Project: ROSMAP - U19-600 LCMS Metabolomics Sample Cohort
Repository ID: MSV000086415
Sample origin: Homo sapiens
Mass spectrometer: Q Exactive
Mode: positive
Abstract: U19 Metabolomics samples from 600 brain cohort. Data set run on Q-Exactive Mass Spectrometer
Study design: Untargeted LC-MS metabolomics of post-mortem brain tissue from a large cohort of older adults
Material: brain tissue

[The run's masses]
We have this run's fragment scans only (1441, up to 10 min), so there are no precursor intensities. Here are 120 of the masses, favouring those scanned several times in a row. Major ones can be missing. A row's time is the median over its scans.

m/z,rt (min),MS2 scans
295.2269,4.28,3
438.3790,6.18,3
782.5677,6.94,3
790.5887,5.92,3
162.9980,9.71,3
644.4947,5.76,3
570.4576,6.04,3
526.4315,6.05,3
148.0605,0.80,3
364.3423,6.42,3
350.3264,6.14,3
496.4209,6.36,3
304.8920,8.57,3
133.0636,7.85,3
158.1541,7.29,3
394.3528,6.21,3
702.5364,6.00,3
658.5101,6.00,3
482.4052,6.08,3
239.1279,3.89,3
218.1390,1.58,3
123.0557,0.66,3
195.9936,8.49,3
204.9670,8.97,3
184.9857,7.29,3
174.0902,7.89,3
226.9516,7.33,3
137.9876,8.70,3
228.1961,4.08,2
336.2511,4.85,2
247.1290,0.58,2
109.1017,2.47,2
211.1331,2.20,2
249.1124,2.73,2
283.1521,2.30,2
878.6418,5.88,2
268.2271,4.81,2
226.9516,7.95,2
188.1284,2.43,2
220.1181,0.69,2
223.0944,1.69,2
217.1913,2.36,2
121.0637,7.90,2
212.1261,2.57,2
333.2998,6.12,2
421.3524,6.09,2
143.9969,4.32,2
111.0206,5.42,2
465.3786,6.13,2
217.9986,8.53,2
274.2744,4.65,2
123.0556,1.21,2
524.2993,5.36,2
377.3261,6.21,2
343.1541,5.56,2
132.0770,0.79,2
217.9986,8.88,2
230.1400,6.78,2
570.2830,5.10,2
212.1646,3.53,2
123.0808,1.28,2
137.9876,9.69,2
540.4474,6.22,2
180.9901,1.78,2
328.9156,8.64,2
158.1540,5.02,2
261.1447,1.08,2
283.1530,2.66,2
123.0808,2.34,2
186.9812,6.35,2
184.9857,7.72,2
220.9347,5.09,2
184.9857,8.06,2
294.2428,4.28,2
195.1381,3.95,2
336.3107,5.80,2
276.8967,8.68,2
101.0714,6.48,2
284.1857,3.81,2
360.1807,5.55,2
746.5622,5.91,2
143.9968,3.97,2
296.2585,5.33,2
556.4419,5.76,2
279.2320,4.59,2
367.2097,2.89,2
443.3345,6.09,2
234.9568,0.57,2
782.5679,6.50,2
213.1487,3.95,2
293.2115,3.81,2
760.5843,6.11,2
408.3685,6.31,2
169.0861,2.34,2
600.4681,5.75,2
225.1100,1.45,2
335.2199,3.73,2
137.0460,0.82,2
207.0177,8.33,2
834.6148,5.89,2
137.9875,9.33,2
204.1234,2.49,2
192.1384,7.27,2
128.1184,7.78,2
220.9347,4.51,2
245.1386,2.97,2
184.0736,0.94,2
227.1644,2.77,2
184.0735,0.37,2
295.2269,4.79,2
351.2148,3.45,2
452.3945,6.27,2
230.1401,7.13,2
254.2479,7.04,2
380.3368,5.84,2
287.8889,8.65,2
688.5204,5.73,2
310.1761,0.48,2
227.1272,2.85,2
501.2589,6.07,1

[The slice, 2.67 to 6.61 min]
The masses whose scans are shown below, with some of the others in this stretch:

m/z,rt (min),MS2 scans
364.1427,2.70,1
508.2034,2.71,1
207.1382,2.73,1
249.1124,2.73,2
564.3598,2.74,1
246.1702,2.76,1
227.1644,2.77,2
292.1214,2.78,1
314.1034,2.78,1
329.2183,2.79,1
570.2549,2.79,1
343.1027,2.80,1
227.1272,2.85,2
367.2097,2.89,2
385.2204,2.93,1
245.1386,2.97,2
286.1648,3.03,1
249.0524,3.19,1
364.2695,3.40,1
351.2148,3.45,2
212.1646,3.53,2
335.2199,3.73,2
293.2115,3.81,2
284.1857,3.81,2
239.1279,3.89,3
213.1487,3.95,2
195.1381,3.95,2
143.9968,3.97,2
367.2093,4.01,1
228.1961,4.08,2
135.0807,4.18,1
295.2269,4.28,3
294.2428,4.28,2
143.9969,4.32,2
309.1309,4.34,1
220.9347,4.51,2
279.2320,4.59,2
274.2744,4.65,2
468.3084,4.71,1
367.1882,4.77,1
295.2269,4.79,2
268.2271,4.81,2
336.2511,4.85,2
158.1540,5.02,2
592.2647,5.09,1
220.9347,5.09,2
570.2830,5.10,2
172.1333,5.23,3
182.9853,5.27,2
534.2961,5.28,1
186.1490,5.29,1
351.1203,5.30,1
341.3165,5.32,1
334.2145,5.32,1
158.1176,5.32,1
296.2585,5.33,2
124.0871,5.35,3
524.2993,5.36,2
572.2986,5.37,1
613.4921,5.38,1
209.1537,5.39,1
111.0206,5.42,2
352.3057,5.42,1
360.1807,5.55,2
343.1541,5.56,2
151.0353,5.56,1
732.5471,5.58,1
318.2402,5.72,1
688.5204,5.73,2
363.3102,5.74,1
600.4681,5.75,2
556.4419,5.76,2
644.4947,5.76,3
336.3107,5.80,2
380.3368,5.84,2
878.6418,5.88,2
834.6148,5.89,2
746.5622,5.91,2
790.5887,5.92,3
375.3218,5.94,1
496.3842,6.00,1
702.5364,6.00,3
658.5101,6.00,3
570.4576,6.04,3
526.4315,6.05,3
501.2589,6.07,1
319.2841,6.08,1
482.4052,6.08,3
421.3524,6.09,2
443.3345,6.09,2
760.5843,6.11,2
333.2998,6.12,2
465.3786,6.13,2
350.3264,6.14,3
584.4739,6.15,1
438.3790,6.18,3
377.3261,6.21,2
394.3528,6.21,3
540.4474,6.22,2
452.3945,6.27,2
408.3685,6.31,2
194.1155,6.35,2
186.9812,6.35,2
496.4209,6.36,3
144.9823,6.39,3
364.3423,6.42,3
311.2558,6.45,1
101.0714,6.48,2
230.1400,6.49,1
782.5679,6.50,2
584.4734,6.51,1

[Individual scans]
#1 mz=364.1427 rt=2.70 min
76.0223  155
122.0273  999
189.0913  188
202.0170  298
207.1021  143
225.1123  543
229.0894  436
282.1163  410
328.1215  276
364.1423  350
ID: Likely formula C15H25NO7S ([M+H]+, ion C15H26NO7S+).
Assigned peaks:
  m/z 76.0223 C2H6NS+
  m/z 122.0273 C3H8NO2S+
  m/z 189.0913 C12H13O2+
  m/z 202.0170 C7H8NO4S+
  m/z 207.1021 C12H15O3+
  m/z 225.1123 C12H17O4+
  m/z 229.0894 C11H17O3S+
  m/z 282.1163 C14H20NO3S+
  m/z 328.1215 C15H22NO5S+
  m/z 364.1423 C15H26NO7S+ (precursor)

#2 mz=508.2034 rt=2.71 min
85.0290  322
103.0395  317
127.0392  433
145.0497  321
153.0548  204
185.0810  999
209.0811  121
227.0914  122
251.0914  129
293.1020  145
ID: Likely formula C21H30O13 ([M+NH4]+, ion C21H34NO13+).
Structure candidates for C21H30O13 [M+NH4]+, most likely first:
  COc1cc(OC2OC(COC(=O)CC(C)(O)CC(=O)O)C(O)C(O)C2O)cc(OC)c1OC (in silico): 22%
  not listed: 78%
Assigned peaks:
  m/z 85.0290 C4H5O2+
  m/z 103.0395 C4H7O3+
  m/z 127.0392 C6H7O3+
  m/z 145.0497 C6H9O4+
  m/z 153.0548 C8H9O3+
  m/z 185.0810 C9H13O4+
  m/z 209.0811 C11H13O4+
  m/z 227.0914 C11H15O5+
  m/z 251.0914 C13H15O5+

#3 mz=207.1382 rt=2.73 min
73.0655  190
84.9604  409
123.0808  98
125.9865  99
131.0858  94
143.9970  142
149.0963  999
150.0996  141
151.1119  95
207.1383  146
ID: The ion is C13H19O2+. May be an in-source fragment.
Assigned peaks:
  m/z 73.0655 C4H9O+
  m/z 123.0808 C8H11O+
  m/z 131.0858 C10H11+
  m/z 149.0963 C10H13O+
  m/z 151.1119 C10H15O+
  m/z 207.1383 C13H19O2+ (precursor)

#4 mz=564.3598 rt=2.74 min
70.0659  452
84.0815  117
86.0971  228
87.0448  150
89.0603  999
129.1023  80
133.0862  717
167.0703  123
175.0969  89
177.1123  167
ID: The ion is C24H54NO13+.
Assigned peaks:
  m/z 87.0448 C4H7O2+
  m/z 89.0603 C4H9O2+
  m/z 133.0862 C6H13O3+
  m/z 167.0703 C9H11O3+
  m/z 175.0969 C8H15O4+
  m/z 177.1123 C8H17O4+

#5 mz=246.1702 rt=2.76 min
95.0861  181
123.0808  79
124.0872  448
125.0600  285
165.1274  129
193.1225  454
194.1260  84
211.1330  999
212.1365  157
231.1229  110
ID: Likely formula C12H20O4 ([M+NH4]+, ion C12H24NO4+).
Assigned peaks:
  m/z 95.0861 C7H11+
  m/z 123.0808 C8H11O+
  m/z 125.0600 C7H9O2+
  m/z 165.1274 C11H17O+
  m/z 193.1225 C12H17O2+
  m/z 211.1330 C12H19O3+

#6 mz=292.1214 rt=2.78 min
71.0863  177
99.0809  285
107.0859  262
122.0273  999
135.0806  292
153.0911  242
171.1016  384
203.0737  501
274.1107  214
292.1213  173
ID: Likely formula C12H21NO5S ([M+H]+, ion C12H22NO5S+).
Assigned peaks:
  m/z 71.0863 C5H11+
  m/z 99.0809 C6H11O+
  m/z 107.0859 C8H11+
  m/z 122.0273 C3H8NO2S+
  m/z 135.0806 C9H11O+
  m/z 153.0911 C9H13O2+
  m/z 171.1016 C9H15O3+
  m/z 203.0737 C9H15O3S+
  m/z 274.1107 C12H20NO4S+
  m/z 292.1213 C12H22NO5S+ (precursor)

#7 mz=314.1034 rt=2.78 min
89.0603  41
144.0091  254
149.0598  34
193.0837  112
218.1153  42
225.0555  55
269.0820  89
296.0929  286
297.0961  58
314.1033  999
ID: Comes out with scan 6, and the two masses fit one molecule, C12H21NO5S, as [M+H]+ there and [M+Na]+ here. So this ion is probably C12H21NNaO5S+.
Assigned peaks:
  m/z 89.0603 C4H9O2+
  m/z 149.0598 C9H9O2+
  m/z 193.0837 C9H14NaO3+
  m/z 218.1153 C11H17NNaO2+
  m/z 225.0555 C9H14NaO3S+
  m/z 269.0820 C11H18NaO4S+
  m/z 296.0929 C12H19NNaO4S+
  m/z 314.1033 C12H21NNaO5S+ (precursor)

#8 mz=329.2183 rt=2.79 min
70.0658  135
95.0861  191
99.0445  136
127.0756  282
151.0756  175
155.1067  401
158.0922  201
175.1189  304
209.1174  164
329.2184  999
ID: Likely formula C15H28N4O4 ([M+H]+, ion C15H29N4O4+).
Assigned peaks:
  m/z 70.0658 C4H8N+
  m/z 95.0861 C7H11+
  m/z 99.0445 C5H7O2+
  m/z 127.0756 C7H11O2+
  m/z 151.0756 C9H11O2+
  m/z 155.1067 C9H15O2+
  m/z 158.0922 C6H12N3O2+
  m/z 175.1189 C6H15N4O2+
  m/z 209.1174 C12H17O3+
  m/z 329.2184 C15H29N4O4+ (precursor)

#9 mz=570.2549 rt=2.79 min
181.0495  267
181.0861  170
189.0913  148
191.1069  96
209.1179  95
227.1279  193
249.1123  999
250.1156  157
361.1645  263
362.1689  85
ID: Likely formula C27H36O12 ([M+NH4]+, ion C27H40NO12+).
Assigned peaks:
  m/z 181.0495 C9H9O4+
  m/z 181.0861 C10H13O3+
  m/z 189.0913 C12H13O2+
  m/z 191.1069 C12H15O2+
  m/z 209.1179 C12H17O3+
  m/z 227.1279 C12H19O4+
  m/z 249.1123 C14H17O4+

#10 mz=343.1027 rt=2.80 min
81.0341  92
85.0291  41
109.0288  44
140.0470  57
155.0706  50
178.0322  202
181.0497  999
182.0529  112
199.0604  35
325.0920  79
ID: The ion is C15H19O9+.
Assigned peaks:
  m/z 81.0341 C5H5O+
  m/z 85.0291 C4H5O2+
  m/z 109.0288 C6H5O2+
  m/z 155.0706 C8H11O3+
  m/z 181.0497 C9H9O4+
  m/z 325.0920 C15H17O8+

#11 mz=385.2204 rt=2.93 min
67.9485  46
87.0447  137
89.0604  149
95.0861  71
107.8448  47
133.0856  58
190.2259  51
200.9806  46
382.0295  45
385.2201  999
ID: By mass alone: 95.0861 C7H11+, 89.0604 C4H9O2+, 87.0447 C4H7O2+. Possible markers: 89.0604 (polyethylene glycol unit). No confident formula. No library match.

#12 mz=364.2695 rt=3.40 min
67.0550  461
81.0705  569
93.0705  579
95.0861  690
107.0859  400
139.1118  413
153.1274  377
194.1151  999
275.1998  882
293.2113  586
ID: The ion is C18H38NO6+.
Assigned peaks:
  m/z 67.0550 C5H7+
  m/z 81.0705 C6H9+
  m/z 93.0705 C7H9+
  m/z 95.0861 C7H11+
  m/z 107.0859 C8H11+
  m/z 139.1118 C9H15O+
  m/z 153.1274 C10H17O+
  m/z 293.2113 C18H29O3+

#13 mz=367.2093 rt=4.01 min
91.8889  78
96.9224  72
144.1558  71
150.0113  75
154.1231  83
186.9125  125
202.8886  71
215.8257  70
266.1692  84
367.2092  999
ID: The ion is C18H32NaO6+. This ion alone may not settle the call.

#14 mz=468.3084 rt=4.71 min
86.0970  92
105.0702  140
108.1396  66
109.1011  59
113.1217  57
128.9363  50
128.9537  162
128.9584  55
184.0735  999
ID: The ion is C22H47NO7P+.
Assigned peaks:
  m/z 86.0970 C5H12N+
  m/z 105.0702 C8H9+
  m/z 109.1011 C8H13+
  m/z 184.0735 C5H15NO4P+

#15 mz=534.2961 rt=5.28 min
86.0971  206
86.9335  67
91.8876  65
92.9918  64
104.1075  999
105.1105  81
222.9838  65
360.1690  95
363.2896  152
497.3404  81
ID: Likely the lipid LPC 16:0 (C24H50NO7P, [M+K]+).
Assigned peaks:
  m/z 86.0971 C5H12N+
  m/z 104.1075 C5H14NO+
  m/z 363.2896 C23H39O3+

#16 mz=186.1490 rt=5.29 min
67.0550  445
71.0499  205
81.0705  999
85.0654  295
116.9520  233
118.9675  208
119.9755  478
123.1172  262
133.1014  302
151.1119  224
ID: Likely formula C10H16O2 ([M+NH4]+, ion C10H20NO2+).
Assigned peaks:
  m/z 67.0550 C5H7+
  m/z 71.0499 C4H7O+
  m/z 81.0705 C6H9+
  m/z 85.0654 C5H9O+
  m/z 123.1172 C9H15+
  m/z 133.1014 C10H13+
  m/z 151.1119 C10H15O+

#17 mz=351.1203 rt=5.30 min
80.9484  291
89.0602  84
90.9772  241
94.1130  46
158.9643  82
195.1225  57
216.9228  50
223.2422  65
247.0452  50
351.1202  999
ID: The ion is C19H20NaO5+. This ion alone may not settle the call.

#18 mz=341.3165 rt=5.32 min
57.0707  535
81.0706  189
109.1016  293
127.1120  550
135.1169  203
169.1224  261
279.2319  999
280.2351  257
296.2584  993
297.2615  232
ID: Best ion formula, uncertain: C20H41N2O2+.

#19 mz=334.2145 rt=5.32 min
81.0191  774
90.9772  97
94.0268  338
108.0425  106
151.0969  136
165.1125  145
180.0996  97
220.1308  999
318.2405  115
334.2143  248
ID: Best ion formula, uncertain: C18H33KNO2+. This ion alone may not settle the call. Some main peaks are unassigned, so the spectrum may be mixed.

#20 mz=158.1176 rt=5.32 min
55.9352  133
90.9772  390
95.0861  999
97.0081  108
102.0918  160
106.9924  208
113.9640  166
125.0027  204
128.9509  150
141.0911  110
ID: Likely formula C8H12O2 ([M+NH4]+, ion C8H16NO2+).

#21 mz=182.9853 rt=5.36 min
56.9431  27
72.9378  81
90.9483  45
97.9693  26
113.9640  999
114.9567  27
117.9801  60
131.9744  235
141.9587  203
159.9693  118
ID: Likely inorganic or metal-containing ion.

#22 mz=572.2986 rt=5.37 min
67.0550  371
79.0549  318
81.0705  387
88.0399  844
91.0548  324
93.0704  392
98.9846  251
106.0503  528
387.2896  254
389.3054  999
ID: A weak lead: LPS 22:5, C28H46NO9P, [M+H]+. This scan alone may not settle the call.
Assigned peaks:
  m/z 67.0550 C5H7+
  m/z 79.0549 C6H7+
  m/z 81.0705 C6H9+
  m/z 88.0399 C3H6NO2+
  m/z 91.0548 C7H7+
  m/z 93.0704 C7H9+
  m/z 98.9846 H4O4P+
  m/z 106.0503 C3H8NO3+
  m/z 389.3054 C25H41O3+

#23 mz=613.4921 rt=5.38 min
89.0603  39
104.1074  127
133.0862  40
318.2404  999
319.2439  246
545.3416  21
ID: Best ion formula, uncertain: C36H66N2NaO4+.

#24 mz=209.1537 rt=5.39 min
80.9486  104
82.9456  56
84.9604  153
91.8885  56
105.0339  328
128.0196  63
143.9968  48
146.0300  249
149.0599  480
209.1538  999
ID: Best ion formula, uncertain: C13H21O2+. This scan alone may not settle the call.

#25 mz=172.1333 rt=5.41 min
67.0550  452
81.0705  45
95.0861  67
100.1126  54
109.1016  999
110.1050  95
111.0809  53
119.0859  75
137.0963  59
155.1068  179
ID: Likely formula C9H14O2 ([M+NH4]+, ion C9H18NO2+).
Assigned peaks:
  m/z 67.0550 C5H7+
  m/z 81.0705 C6H9+
  m/z 95.0861 C7H11+
  m/z 109.1016 C8H13+
  m/z 111.0809 C7H11O+
  m/z 119.0859 C9H11+
  m/z 137.0963 C9H13O+
  m/z 155.1068 C9H15O2+

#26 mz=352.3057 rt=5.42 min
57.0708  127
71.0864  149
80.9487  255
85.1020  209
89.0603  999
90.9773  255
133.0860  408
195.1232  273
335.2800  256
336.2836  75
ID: Tentatively 2-[2-[2-(2-decoxyethoxy)ethoxy]ethoxy]ethanol, CCCCCCCCCCOCCOCCOCCOCCO or a related isomer (C18H38O5, [M+NH4]+). Likely class: Organooxygen compounds.
Assigned peaks:
  m/z 57.0708 C4H9+
  m/z 71.0864 C5H11+
  m/z 85.1020 C6H13+
  m/z 195.1232 C8H19O5+
  m/z 335.2800 C18H39O5+

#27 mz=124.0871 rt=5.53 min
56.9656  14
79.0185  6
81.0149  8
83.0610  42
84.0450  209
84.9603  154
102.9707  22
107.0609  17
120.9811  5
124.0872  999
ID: The ion is C6H10N3+. This scan alone may not settle the call.

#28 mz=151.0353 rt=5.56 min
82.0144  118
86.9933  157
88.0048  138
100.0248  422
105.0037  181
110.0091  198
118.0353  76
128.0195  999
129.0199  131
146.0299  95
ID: Likely magnesium adduct ion: MgC5H7N2O2+.

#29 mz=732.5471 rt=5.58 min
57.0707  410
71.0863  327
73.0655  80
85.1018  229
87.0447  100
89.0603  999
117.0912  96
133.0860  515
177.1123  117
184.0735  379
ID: By mass alone: 133.0860 C6H13O3+, 117.0912 C6H13O2+, 89.0603 C4H9O2+, 87.0447 C4H7O2+, 85.1018 C6H13+, 71.0863 C5H11+. Possible markers: 133.0860 (polyethylene glycol unit), 89.0603 (polyethylene glycol unit). No confident formula. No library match.

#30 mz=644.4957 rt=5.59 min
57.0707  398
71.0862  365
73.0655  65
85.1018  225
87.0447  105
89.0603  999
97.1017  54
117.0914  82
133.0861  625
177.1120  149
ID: Tentatively CCCCCCCCCCCCOCCOCCOCCOCCOCCOCCOCCOCCOCCOCCO or a related isomer (C32H66O11, [M+NH4]+).
Assigned peaks:
  m/z 57.0707 C4H9+
  m/z 71.0862 C5H11+
  m/z 73.0655 C4H9O+
  m/z 85.1018 C6H13+
  m/z 87.0447 C4H7O2+
  m/z 89.0603 C4H9O2+
  m/z 97.1017 C7H13+
  m/z 117.0914 C6H13O2+
  m/z 133.0861 C6H13O3+
  m/z 177.1120 C8H17O4+

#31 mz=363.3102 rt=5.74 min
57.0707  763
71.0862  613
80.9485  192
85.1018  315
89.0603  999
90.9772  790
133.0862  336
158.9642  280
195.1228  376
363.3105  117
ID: The ion is C20H43O5+.
Assigned peaks:
  m/z 57.0707 C4H9+
  m/z 71.0862 C5H11+
  m/z 85.1018 C6H13+
  m/z 195.1228 C8H19O5+
  m/z 363.3105 C20H43O5+ (precursor)

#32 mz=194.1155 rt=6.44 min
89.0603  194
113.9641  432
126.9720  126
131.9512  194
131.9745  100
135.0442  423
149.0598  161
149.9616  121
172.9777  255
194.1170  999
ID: The ion is C9H17NNaO2+. This ion alone may not settle the call. Some main peaks are unassigned, so the spectrum may be mixed.

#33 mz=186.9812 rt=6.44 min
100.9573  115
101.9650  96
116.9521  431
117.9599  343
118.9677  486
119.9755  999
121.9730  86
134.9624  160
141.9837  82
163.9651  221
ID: Likely inorganic or metal-containing ion.

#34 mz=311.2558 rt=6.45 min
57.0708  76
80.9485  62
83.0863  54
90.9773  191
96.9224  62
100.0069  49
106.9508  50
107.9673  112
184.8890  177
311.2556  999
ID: The ion is C17H36NaO3+. This ion alone may not settle the call.

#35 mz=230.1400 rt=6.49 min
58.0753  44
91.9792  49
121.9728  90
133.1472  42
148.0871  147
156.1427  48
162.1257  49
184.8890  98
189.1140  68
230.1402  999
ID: The ion is C12H16N5+. This scan alone may not settle the call.

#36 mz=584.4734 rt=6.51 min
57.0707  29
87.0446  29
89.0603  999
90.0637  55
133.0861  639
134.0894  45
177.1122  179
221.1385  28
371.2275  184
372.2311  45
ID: Tentatively CCCCCCCCCCCCCCOCCOCCOCCOCCOCCOCCOCCOCCO or a related isomer (C30H62O9, [M+NH4]+). Likely class: Organooxygen compounds.
Assigned peaks:
  m/z 89.0603 C4H9O2+
  m/z 133.0861 C6H13O3+
  m/z 177.1122 C8H17O4+

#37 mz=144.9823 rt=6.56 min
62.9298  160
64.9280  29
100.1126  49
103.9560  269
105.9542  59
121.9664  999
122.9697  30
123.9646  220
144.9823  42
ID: Likely inorganic or metal-containing ion.

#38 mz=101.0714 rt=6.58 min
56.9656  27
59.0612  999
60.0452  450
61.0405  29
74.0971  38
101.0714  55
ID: Best ion formula, uncertain: C4H9N2O+.
Assigned peaks:
  m/z 59.0612 C2H7N2+
  m/z 60.0452 C2H6NO+
  m/z 101.0714 C4H9N2O+ (precursor)

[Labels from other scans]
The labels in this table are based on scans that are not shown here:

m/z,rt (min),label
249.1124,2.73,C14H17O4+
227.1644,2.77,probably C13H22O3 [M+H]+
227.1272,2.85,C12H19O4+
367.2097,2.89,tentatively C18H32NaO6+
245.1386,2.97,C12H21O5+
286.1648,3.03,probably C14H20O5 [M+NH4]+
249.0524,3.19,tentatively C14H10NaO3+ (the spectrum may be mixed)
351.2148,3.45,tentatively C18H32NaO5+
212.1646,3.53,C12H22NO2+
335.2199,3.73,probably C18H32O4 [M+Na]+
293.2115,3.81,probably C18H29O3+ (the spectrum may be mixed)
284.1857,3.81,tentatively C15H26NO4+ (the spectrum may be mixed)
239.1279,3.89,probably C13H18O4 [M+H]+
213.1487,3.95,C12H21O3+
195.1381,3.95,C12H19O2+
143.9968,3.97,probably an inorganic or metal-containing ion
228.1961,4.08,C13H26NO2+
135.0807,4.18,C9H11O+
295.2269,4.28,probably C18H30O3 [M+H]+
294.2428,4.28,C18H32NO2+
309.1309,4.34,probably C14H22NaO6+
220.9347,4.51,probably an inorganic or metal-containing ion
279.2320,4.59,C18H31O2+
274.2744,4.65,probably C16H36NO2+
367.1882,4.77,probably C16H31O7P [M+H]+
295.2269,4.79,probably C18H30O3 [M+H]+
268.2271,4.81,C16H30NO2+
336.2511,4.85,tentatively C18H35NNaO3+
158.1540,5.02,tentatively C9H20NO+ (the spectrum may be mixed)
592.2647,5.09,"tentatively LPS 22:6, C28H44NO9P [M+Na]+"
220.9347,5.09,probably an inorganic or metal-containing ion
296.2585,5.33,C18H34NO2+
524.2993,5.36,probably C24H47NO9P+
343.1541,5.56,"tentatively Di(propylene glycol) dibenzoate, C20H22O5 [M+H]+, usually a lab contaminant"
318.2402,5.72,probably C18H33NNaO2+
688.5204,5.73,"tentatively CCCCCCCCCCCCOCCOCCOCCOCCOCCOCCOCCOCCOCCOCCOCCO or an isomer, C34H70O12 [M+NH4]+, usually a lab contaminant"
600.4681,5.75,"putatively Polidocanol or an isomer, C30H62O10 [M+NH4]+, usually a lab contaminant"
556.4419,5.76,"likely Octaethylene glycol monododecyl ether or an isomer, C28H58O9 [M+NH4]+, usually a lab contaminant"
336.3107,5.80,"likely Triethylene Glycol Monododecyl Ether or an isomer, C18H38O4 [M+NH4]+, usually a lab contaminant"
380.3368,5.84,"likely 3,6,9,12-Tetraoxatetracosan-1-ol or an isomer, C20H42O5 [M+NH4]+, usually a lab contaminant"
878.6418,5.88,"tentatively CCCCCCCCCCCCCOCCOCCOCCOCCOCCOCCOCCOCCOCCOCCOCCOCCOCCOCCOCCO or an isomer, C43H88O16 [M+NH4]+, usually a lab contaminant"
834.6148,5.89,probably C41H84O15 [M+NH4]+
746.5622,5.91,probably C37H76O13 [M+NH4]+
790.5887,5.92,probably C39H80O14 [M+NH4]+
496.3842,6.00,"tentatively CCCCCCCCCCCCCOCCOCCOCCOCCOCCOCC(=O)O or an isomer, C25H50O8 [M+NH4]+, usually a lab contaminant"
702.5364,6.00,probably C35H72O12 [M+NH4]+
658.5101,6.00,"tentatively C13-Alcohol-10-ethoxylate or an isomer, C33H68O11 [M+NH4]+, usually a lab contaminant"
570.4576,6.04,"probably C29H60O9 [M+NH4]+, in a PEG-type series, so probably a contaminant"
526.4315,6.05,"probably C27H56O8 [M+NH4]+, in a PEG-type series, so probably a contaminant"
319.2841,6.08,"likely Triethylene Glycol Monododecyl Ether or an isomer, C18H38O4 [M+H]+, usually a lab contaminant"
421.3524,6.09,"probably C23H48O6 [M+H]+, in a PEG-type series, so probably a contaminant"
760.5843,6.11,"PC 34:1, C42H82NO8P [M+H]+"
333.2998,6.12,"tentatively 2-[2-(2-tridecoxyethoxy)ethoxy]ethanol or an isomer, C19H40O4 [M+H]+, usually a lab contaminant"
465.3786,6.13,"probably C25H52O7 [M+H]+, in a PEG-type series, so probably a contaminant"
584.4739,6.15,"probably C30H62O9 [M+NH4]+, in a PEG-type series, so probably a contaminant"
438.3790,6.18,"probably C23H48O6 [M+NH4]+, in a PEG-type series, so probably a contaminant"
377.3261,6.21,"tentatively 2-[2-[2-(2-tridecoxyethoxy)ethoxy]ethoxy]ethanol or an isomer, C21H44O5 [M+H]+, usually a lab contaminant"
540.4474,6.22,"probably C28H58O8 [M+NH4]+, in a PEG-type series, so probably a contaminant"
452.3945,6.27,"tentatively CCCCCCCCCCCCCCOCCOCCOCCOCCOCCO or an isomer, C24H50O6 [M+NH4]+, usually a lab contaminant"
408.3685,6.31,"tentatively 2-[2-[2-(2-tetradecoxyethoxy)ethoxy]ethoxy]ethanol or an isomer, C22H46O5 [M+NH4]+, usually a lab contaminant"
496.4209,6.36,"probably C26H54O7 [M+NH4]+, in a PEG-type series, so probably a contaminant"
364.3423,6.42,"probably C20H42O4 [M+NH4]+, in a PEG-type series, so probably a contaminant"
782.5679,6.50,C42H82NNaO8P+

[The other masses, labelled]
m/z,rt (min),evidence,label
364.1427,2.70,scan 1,probably C15H25NO7S [M+H]+
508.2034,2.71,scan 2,probably C21H30O13 [M+NH4]+
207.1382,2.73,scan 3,C13H19O2+
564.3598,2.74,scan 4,C24H54NO13+
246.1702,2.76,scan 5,probably C12H20O4 [M+NH4]+
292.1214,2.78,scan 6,probably C12H21NO5S [M+H]+
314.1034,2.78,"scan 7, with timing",probably [M+Na]+ of the molecule that gives 292.1214 (C12H21NO5S)
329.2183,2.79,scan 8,probably C15H28N4O4 [M+H]+
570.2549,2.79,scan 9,probably C27H36O12 [M+NH4]+
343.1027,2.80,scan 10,C15H19O9+
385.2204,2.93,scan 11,no label
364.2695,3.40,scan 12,C18H38NO6+
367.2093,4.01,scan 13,probably C18H32NaO6+
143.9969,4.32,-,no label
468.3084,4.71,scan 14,C22H47NO7P+
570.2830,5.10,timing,probably [M+H]+ of the molecule that gives 592.2647 (tentatively LPS 22:6)
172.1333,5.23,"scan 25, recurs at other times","probably C9H14O2 [M+NH4]+ (perhaps background, or a peak's tail)"
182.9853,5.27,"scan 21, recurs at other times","probably an inorganic or metal-containing ion (perhaps background, or a peak's tail)"
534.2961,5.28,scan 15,"likely LPC 16:0, C24H50NO7P [M+K]+"
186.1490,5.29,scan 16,probably C10H16O2 [M+NH4]+
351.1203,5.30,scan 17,probably C19H20NaO5+
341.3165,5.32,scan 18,tentatively C20H41N2O2+
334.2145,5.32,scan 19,tentatively C18H33KNO2+ (the spectrum may be mixed)
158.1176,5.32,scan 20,probably C8H12O2 [M+NH4]+
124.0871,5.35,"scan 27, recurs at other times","probably C6H10N3+ (perhaps background, or a peak's tail)"
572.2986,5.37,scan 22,"tentatively LPS 22:5, C28H46NO9P [M+H]+"
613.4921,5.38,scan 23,tentatively C36H66N2NaO4+
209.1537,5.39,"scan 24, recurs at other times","tentatively C13H21O2+ (perhaps background, or a peak's tail)"
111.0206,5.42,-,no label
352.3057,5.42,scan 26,"tentatively 2-[2-[2-(2-decoxyethoxy)ethoxy]ethoxy]ethanol or an isomer, C18H38O5 [M+NH4]+, usually a lab contaminant"
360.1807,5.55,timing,"probably [M+NH4]+ of the molecule that gives 343.1541 (tentatively Di(propylene glycol) dibenzoate), usually a lab contaminant"
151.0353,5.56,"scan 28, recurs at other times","probably a magnesium adduct ion (perhaps background, or a peak's tail)"
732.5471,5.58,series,"likely an ethoxylated polymer, in a series 44.026 Da apart in neutral mass"
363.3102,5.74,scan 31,C20H43O5+
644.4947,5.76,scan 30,"tentatively CCCCCCCCCCCCOCCOCCOCCOCCOCCOCCOCCOCCOCCOCCO or an isomer, C32H66O11 [M+NH4]+, usually a lab contaminant"
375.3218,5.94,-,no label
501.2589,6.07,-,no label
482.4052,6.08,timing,"probably [M+NH4]+ of the molecule that gives 465.3786 (C25H52O7), in a PEG-type series, so probably a contaminant"
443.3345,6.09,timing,"probably [M+Na]+ of the molecule that gives 421.3524 (C23H48O6), in a PEG-type series, so probably a contaminant"
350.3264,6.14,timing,"probably [M+NH4]+ of the molecule that gives 333.2998 (tentatively 2-[2-(2-tridecoxyethoxy)ethoxy]ethanol or an isomer), usually a lab contaminant"
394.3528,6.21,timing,"probably [M+NH4]+ of the molecule that gives 377.3261 (C21H44O5), usually a lab contaminant"
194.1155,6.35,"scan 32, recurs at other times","probably C9H17NNaO2+ (the spectrum may be mixed) (perhaps background, or a peak's tail)"
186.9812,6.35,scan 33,probably an inorganic or metal-containing ion
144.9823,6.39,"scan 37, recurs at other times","probably an inorganic or metal-containing ion (perhaps background, or a peak's tail)"
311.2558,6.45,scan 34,probably C17H36NaO3+
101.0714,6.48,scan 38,tentatively C4H9N2O+
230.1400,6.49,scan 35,probably C12H16N5+
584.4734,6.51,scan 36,"tentatively CCCCCCCCCCCCCCOCCOCCOCCOCCOCCOCCOCCOCCO or an isomer, C30H62O9 [M+NH4]+, usually a lab contaminant"

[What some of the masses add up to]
- At 2.78 min, 2 masses probably come from one molecule, C12H21NO5S: 292.1214 [M+H]+ and 314.1034 [M+Na]+.
- At 5.09 min, 2 masses probably come from one molecule, tentatively LPS 22:6 (C28H44NO9P): 592.2647 [M+Na]+ and 570.2830 [M+H]+.
- At 5.56 min, 2 masses probably come from one molecule, tentatively Di(propylene glycol) dibenzoate (C20H22O5), usually a lab contaminant: 343.1541 [M+H]+ and 360.1807 [M+NH4]+.
- At 6.09 min, 2 masses probably come from one molecule, C23H48O6, in a PEG-type series, so probably a contaminant: 421.3524 [M+H]+ and 443.3345 [M+Na]+.
- At 6.12 min, 2 masses probably come from one molecule, tentatively 2-[2-(2-tridecoxyethoxy)ethoxy]ethanol or an isomer (C19H40O4), usually a lab contaminant: 333.2998 [M+H]+ and 350.3264 [M+NH4]+.
- At 6.13 min, 2 masses probably come from one molecule, C25H52O7, in a PEG-type series, so probably a contaminant: 465.3786 [M+H]+ and 482.4052 [M+NH4]+.
- At 6.21 min, 2 masses probably come from one molecule, tentatively 2-[2-[2-(2-tridecoxyethoxy)ethoxy]ethoxy]ethanol or an isomer (C21H44O5), usually a lab contaminant: 377.3261 [M+H]+ and 394.3528 [M+NH4]+.